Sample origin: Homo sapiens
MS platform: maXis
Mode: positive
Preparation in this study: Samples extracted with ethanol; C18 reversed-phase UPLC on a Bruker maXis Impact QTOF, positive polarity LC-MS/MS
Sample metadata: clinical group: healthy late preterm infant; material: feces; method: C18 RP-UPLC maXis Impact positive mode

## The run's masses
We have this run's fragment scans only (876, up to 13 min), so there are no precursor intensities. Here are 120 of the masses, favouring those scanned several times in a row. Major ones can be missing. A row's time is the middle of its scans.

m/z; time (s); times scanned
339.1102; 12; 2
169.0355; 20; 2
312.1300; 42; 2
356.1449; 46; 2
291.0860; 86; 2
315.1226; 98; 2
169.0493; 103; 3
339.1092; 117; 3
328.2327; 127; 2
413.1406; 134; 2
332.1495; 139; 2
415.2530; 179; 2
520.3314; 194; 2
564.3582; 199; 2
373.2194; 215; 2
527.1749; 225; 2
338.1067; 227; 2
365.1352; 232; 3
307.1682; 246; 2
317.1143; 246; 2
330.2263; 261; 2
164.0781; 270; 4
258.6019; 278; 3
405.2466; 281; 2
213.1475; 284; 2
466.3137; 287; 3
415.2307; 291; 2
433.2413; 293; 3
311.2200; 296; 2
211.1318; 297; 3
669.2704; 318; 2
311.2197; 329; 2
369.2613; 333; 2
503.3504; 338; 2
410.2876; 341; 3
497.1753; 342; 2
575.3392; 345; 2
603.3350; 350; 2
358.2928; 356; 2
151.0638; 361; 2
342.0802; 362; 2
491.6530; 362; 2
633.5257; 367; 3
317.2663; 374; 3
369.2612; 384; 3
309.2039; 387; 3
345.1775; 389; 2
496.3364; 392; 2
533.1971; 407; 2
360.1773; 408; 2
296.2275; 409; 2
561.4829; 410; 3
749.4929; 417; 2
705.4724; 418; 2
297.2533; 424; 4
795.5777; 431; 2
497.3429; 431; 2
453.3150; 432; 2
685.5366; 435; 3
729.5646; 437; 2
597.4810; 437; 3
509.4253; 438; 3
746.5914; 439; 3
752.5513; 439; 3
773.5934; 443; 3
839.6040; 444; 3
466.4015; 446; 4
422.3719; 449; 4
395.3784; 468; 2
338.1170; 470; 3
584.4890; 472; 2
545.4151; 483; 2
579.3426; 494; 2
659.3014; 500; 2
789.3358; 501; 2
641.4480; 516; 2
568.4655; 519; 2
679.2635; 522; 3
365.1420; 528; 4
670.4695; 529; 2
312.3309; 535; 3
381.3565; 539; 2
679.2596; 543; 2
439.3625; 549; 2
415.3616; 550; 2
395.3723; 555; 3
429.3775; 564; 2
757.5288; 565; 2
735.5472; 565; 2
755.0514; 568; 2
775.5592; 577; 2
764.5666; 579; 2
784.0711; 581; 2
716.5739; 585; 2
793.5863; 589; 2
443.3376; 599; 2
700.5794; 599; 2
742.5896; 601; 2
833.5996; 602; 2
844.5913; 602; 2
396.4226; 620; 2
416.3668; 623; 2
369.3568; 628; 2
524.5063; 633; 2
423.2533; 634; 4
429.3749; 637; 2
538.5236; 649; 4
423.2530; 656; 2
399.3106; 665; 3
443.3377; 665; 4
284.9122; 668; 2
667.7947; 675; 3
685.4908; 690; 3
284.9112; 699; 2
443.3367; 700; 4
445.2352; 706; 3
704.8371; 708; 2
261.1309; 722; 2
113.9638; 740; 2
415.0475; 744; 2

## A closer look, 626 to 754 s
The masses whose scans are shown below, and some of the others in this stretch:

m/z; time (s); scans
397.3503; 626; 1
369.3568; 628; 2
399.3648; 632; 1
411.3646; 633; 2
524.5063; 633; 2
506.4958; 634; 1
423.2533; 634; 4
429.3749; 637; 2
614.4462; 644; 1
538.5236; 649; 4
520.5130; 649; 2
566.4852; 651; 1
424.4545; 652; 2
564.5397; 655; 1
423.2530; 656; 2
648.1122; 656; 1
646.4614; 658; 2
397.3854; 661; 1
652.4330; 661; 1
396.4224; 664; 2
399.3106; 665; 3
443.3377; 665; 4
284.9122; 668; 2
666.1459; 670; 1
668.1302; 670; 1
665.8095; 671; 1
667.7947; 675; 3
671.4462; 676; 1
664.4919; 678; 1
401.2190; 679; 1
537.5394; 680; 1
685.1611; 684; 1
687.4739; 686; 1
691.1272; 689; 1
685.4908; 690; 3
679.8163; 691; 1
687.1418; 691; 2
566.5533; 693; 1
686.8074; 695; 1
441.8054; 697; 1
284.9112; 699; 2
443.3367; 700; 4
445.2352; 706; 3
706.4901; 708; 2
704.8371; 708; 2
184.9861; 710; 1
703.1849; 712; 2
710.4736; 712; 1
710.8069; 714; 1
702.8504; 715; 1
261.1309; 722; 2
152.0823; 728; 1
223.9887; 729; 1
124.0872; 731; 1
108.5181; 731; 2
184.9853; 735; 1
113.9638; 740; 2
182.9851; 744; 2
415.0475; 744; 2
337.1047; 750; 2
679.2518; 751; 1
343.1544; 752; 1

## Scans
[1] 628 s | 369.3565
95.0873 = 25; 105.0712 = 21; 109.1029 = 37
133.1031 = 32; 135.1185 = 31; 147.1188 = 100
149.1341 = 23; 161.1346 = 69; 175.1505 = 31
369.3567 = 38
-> No confident formula. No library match.

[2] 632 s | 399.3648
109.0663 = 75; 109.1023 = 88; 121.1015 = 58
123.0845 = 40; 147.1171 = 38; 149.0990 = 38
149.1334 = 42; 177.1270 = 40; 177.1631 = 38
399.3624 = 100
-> C28H47O+; most likely C28H46O as [M+H]+. No structure assigned. This scan alone may not settle the call.
Peak formulas, by exact mass:
  109.0663 C7H9O+
  109.1023 C8H13+
  121.1015 C9H13+
  147.1171 C11H15+
  149.1334 C11H17+
  177.1270 C12H17O+
  177.1631 C13H21+
  399.3624 precursor
Ranked candidates for C28H46O [M+H]+:
  19% campest-4-en-3-one, CC(C)C(C)CCC(C)C1CCC2C3CCC4=CC(=O)CCC4(C)C3CCC12C
  8% CCC(C)CCCC(C)C1CCC2C3CCC4=CC(=O)CCC4(C)C3CCC12C
  3% CC(C)CCCC(C)C1CCC2C3C(C)CC4=CC(=O)CCC4(C)C3CCC12C
  3% CC(C)CCCC(C)C1CCC2C3CC=C4CC(C)(O)C=CC4(C)C3CCC12C
  67% not listed

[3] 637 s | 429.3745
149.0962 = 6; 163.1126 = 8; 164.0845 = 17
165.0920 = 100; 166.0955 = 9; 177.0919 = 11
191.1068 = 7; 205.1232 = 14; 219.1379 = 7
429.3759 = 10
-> C29H49O2+; most likely C29H48O2 as [M+H]+. No structure assigned. Likely class: Prenol lipids.
Peak formulas, by exact mass:
  149.0962 C10H13O+
  163.1126 C11H15O+
  165.0920 C10H13O2+
  177.0919 C11H13O2+
  191.1068 C12H15O2+
  205.1232 C13H17O2+
  219.1379 C14H19O2+
  429.3759 precursor

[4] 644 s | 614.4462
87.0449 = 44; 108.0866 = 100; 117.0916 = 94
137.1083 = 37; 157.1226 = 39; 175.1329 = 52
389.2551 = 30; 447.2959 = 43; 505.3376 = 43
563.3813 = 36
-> Fragments with one fitting formula: 137.1083 C8H13N2+, 87.0449 C4H7O2+. No confident formula. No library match.

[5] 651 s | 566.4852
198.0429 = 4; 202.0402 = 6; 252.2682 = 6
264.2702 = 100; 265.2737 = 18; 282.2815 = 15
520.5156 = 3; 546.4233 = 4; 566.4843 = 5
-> Tentatively the lipid Cer 38:6;O2 (C38H65NO3, [M+H-H2O]+). This scan alone may not settle the call.
Peak formulas, by exact mass:
  252.2682 C17H34N+
  264.2702 C18H34N+
  282.2815 C18H36NO+

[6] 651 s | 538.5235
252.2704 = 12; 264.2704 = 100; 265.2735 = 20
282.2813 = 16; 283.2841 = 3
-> [M+H]+ of Cer 18:1;O2/16:0, C34H67NO3; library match, given at the level the spectrum supports.
Peak formulas, by exact mass:
  252.2704 C17H34N+
  264.2704 C18H34N+
  282.2813 C18H36NO+

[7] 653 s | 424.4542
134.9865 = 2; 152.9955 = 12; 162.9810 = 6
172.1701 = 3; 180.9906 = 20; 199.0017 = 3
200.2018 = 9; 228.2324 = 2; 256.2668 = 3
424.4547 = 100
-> Best ion formula, uncertain: C28H58NO+. This scan alone may not settle the call.

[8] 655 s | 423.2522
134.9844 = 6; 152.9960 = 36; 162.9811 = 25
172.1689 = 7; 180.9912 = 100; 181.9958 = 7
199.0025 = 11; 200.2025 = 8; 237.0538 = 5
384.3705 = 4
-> C20H40O7P+; most likely C20H39O7P as [M+H]+. No structure assigned. This scan alone may not settle the call.
Peak formulas, by exact mass:
  134.9844 C3H4O4P+
  152.9960 C3H6O5P+
  180.9912 C4H6O6P+
  237.0538 C8H14O6P+
Ranked candidates for C20H39O7P [M+H]+:
  50% dibutyl 2-dibutoxyphosphorylbutanedioate, CCCCOC(=O)CC(C(=O)OCCCC)P(=O)(OCCCC)OCCCC
  50% not listed

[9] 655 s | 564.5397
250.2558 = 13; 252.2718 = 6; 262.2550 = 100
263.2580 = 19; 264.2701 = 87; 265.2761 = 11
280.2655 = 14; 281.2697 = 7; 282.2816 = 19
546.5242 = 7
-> C36H70NO3+; most likely C36H69NO3 as [M+H]+. No structure assigned. Likely class: Sphingolipids.
Peak formulas, by exact mass:
  262.2550 C18H32N+
  264.2701 C18H34N+
  280.2655 C18H34NO+
  282.2816 C18H36NO+
  546.5242 C36H68NO2+

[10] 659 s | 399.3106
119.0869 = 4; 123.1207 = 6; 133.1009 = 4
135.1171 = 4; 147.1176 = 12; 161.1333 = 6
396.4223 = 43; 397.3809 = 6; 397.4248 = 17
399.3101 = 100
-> Fragments with one fitting formula: 135.1171 C10H15+. No confident formula. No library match.

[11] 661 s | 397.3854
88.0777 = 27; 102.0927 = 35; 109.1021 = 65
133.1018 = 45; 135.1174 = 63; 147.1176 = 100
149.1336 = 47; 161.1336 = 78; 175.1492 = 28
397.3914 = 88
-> Composition C29H49+; not identified further. Likely class: Steroids and steroid derivatives.
Peak formulas, by exact mass:
  109.1021 C8H13+
  133.1018 C10H13+
  135.1174 C10H15+
  147.1176 C11H15+
  149.1336 C11H17+
  161.1336 C12H17+
  175.1492 C13H19+
Ranked candidates for C29H52O2 [M+H-2H2O]+:
  6% CCC(CCC(C)C1CCC2C3CCC4CC(O)CCC4(C)C3CC(O)C12C)C(C)C
  5% Stigmastane-3,6-diol, CCC(CCC(C)C1CCC2C3CC(O)C4CC(O)CCC4(C)C3CCC12C)C(C)C
  89% not listed

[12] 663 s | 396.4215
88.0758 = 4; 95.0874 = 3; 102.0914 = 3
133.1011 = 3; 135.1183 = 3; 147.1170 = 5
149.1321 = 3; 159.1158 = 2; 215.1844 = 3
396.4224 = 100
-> Best ion formula, uncertain: C26H54NO+. This scan alone may not settle the call.

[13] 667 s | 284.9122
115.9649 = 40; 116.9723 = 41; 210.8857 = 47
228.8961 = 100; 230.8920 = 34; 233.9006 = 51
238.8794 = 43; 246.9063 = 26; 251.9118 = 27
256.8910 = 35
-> Reads as inorganic or metal-containing ion.

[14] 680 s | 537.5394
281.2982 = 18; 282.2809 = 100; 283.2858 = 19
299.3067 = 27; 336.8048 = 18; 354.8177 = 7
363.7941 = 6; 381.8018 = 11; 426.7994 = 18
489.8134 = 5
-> [M+H]+ of C34H68N2O2; a weak lead is N-[2-(hexadecanoylamino)ethyl]hexadecanamide, CCCCCCCCCCCCCCCC(=O)NCCNC(=O)CCCCCCCCCCCCCCC or something close to it. Likely class: Fatty Acyls.
Peak formulas, by exact mass:
  282.2809 C18H36NO+
  299.3067 C18H39N2O+

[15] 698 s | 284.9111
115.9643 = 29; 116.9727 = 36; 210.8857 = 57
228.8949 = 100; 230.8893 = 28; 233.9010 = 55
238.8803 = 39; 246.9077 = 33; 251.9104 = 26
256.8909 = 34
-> Reads as inorganic or metal-containing ion.

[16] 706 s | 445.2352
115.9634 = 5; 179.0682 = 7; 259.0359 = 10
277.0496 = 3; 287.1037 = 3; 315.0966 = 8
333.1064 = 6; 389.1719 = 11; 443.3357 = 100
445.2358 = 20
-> Best ion formula, uncertain: C20H39NaO7P+. This scan alone may not settle the call. Some main peaks are unassigned, so the spectrum may be mixed.

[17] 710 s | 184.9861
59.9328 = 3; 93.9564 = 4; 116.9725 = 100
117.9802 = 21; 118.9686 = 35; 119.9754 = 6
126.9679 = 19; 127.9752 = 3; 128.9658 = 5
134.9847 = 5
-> Reads as inorganic or metal-containing ion.

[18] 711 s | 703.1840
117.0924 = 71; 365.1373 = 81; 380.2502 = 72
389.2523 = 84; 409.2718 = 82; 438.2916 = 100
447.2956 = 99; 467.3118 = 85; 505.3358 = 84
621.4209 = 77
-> Fragments with one fitting formula: 117.0924 C6H13O2+. No confident formula. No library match.

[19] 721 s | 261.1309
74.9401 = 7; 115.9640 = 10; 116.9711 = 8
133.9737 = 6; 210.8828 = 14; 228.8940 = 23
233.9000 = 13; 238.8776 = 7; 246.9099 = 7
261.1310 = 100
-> Reads as inorganic or metal-containing ion.

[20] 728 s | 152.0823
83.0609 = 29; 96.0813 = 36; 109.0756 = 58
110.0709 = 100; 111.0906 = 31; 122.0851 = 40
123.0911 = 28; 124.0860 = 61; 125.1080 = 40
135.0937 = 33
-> C7H10N3O+; most likely C7H9N3O as [M+H]+. No structure assigned.
Peak formulas, by exact mass:
  83.0609 C4H7N2+
  96.0813 C6H10N+
  109.0756 C6H9N2+
  110.0709 C5H8N3+
  124.0860 C6H10N3+
Ranked candidates for C7H11N3O2 [M+H-H2O]+:
  17% 1-Methyl-L-histidine, Cn1cnc(CC(N)C(=O)O)c1
  83% not listed

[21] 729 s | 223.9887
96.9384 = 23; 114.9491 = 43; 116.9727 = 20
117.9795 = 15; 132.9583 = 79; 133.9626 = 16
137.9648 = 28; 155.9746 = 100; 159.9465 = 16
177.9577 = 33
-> Reads as inorganic or metal-containing ion.

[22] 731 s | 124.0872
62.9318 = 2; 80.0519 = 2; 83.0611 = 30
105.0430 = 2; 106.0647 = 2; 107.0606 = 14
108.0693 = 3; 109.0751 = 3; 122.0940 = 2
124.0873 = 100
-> Composition C6H10N3+; not identified further.
Peak formulas, by exact mass:
  83.0611 C4H7N2+
  107.0606 C6H7N2+
  124.0873 precursor

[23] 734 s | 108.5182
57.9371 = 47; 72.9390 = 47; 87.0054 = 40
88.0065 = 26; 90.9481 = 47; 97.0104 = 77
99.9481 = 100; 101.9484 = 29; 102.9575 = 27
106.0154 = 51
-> Reads as inorganic or metal-containing ion. This scan alone may not settle the call.

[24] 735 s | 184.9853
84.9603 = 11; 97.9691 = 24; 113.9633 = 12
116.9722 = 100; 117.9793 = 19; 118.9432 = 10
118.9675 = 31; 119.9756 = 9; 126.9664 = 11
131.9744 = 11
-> Reads as inorganic or metal-containing ion.

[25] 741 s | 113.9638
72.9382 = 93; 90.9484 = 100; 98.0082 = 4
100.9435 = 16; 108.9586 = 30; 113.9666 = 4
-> Reads as inorganic or metal-containing ion.

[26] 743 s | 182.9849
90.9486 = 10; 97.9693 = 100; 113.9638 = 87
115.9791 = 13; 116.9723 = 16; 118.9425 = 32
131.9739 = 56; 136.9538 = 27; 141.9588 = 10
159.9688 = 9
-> Reads as inorganic or metal-containing ion.

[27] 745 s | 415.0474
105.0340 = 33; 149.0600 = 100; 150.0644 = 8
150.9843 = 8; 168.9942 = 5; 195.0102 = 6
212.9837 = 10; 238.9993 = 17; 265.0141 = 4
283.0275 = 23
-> Candidate ion formulas, none certain: C18H17ClN2NaO4S+, score 0.14. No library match.

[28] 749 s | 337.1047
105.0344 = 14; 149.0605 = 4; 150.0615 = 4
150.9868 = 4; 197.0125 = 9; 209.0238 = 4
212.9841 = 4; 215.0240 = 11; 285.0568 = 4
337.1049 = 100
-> Best ion formula, uncertain: C18H18NaO5+. This scan alone may not settle the call.

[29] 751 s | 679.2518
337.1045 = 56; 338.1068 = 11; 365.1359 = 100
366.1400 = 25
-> Candidate ion formulas, none certain: C33H43O15+, score 0.17. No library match.

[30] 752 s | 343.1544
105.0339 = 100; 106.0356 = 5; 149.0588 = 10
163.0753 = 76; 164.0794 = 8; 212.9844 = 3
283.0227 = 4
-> [M+H]+ of C20H22O5; best candidate, uncertain: Di(propylene glycol) dibenzoate, CC(COCC(C)OC(=O)c1ccccc1)OC(=O)c1ccccc1.
Peak formulas, by exact mass:
  105.0339 C7H5O+
  149.0588 C9H9O2+
  163.0753 C10H11O2+
Ranked candidates for C20H22O5 [M+H]+:
  60% Di(propylene glycol) dibenzoate, CC(COCC(C)OC(=O)c1ccccc1)OC(=O)c1ccccc1
  11% 2-(2-benzoyloxypropoxy)propyl benzoate, CC(COC(=O)c1ccccc1)OCC(C)OC(=O)c1ccccc1
  10% 3-(3-benzoyloxypropoxy)propyl benzoate, O=C(OCCCOCCCOC(=O)c1ccccc1)c1ccccc1
  9% 2-(1-benzoyloxypropan-2-yloxy)propyl benzoate, CC(COC(=O)c1ccccc1)OC(C)COC(=O)c1ccccc1
  10% not listed

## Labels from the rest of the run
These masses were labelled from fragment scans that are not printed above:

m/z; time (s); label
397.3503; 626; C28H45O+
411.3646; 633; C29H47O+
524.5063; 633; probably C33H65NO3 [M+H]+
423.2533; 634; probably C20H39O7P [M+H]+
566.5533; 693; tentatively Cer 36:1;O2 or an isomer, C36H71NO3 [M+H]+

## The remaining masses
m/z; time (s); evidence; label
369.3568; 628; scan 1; unlabelled
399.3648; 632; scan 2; probably C28H46O [M+H]+
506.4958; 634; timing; probably [M+H-H2O]+ of the molecule that gives 524.5063 (C33H65NO3)
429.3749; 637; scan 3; probably C29H48O2 [M+H]+
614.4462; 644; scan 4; unlabelled
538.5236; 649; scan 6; putatively Cer 18:1;O2/16:0, C34H67NO3 [M+H]+
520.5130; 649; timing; probably [M+H-H2O]+ of the molecule that gives 538.5236 (putatively Cer 18:1;O2/16:0)
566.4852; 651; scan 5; tentatively Cer 38:6;O2, C38H65NO3 [M+H-H2O]+
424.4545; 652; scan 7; tentatively C28H58NO+
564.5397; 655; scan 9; probably C36H69NO3 [M+H]+
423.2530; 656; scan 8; probably C20H39O7P [M+H]+
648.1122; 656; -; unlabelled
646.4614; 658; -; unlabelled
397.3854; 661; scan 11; C29H49+
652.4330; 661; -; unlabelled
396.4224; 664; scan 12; tentatively C26H54NO+
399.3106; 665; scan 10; unlabelled
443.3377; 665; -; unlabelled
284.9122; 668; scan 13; probably an inorganic or metal-containing ion
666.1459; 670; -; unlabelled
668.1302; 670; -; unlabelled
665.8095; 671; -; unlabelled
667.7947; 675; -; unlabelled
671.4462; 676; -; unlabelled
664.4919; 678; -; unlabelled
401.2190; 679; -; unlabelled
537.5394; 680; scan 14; tentatively N-[2-(hexadecanoylamino)ethyl]hexadecanamide or an isomer, C34H68N2O2 [M+H]+, usually a lab contaminant
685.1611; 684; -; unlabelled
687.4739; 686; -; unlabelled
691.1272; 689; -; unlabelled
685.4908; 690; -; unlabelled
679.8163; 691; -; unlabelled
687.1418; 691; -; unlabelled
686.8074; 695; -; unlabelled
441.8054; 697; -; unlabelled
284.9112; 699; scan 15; probably an inorganic or metal-containing ion
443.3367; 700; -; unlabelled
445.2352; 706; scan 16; tentatively C20H39NaO7P+ (the spectrum may be mixed)
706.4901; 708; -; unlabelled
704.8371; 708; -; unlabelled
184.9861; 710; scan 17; probably an inorganic or metal-containing ion
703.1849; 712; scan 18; unlabelled
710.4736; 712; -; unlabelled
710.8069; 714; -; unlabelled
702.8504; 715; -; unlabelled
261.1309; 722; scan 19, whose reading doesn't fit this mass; unlabelled
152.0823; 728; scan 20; probably C7H9N3O [M+H]+
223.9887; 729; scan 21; probably an inorganic or metal-containing ion
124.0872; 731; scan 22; C6H10N3+
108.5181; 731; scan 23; probably an inorganic or metal-containing ion
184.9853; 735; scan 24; probably an inorganic or metal-containing ion
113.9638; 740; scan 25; probably an inorganic or metal-containing ion
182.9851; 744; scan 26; probably an inorganic or metal-containing ion
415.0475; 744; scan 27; unlabelled
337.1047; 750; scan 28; tentatively C18H18NaO5+
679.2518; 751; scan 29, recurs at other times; unlabelled (perhaps background, or a peak's tail)
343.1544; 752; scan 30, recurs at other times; tentatively Di(propylene glycol) dibenzoate, C20H22O5 [M+H]+, usually a lab contaminant (perhaps background, or a peak's tail)

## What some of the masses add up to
- At 633 s, 2 masses probably come from one molecule, C33H65NO3: 524.5063 [M+H]+ and 506.4958 [M+H-H2O]+.
- At 649 s, 2 masses probably come from one molecule, putatively Cer 18:1;O2/16:0 (C34H67NO3): 538.5236 [M+H]+ and 520.5130 [M+H-H2O]+.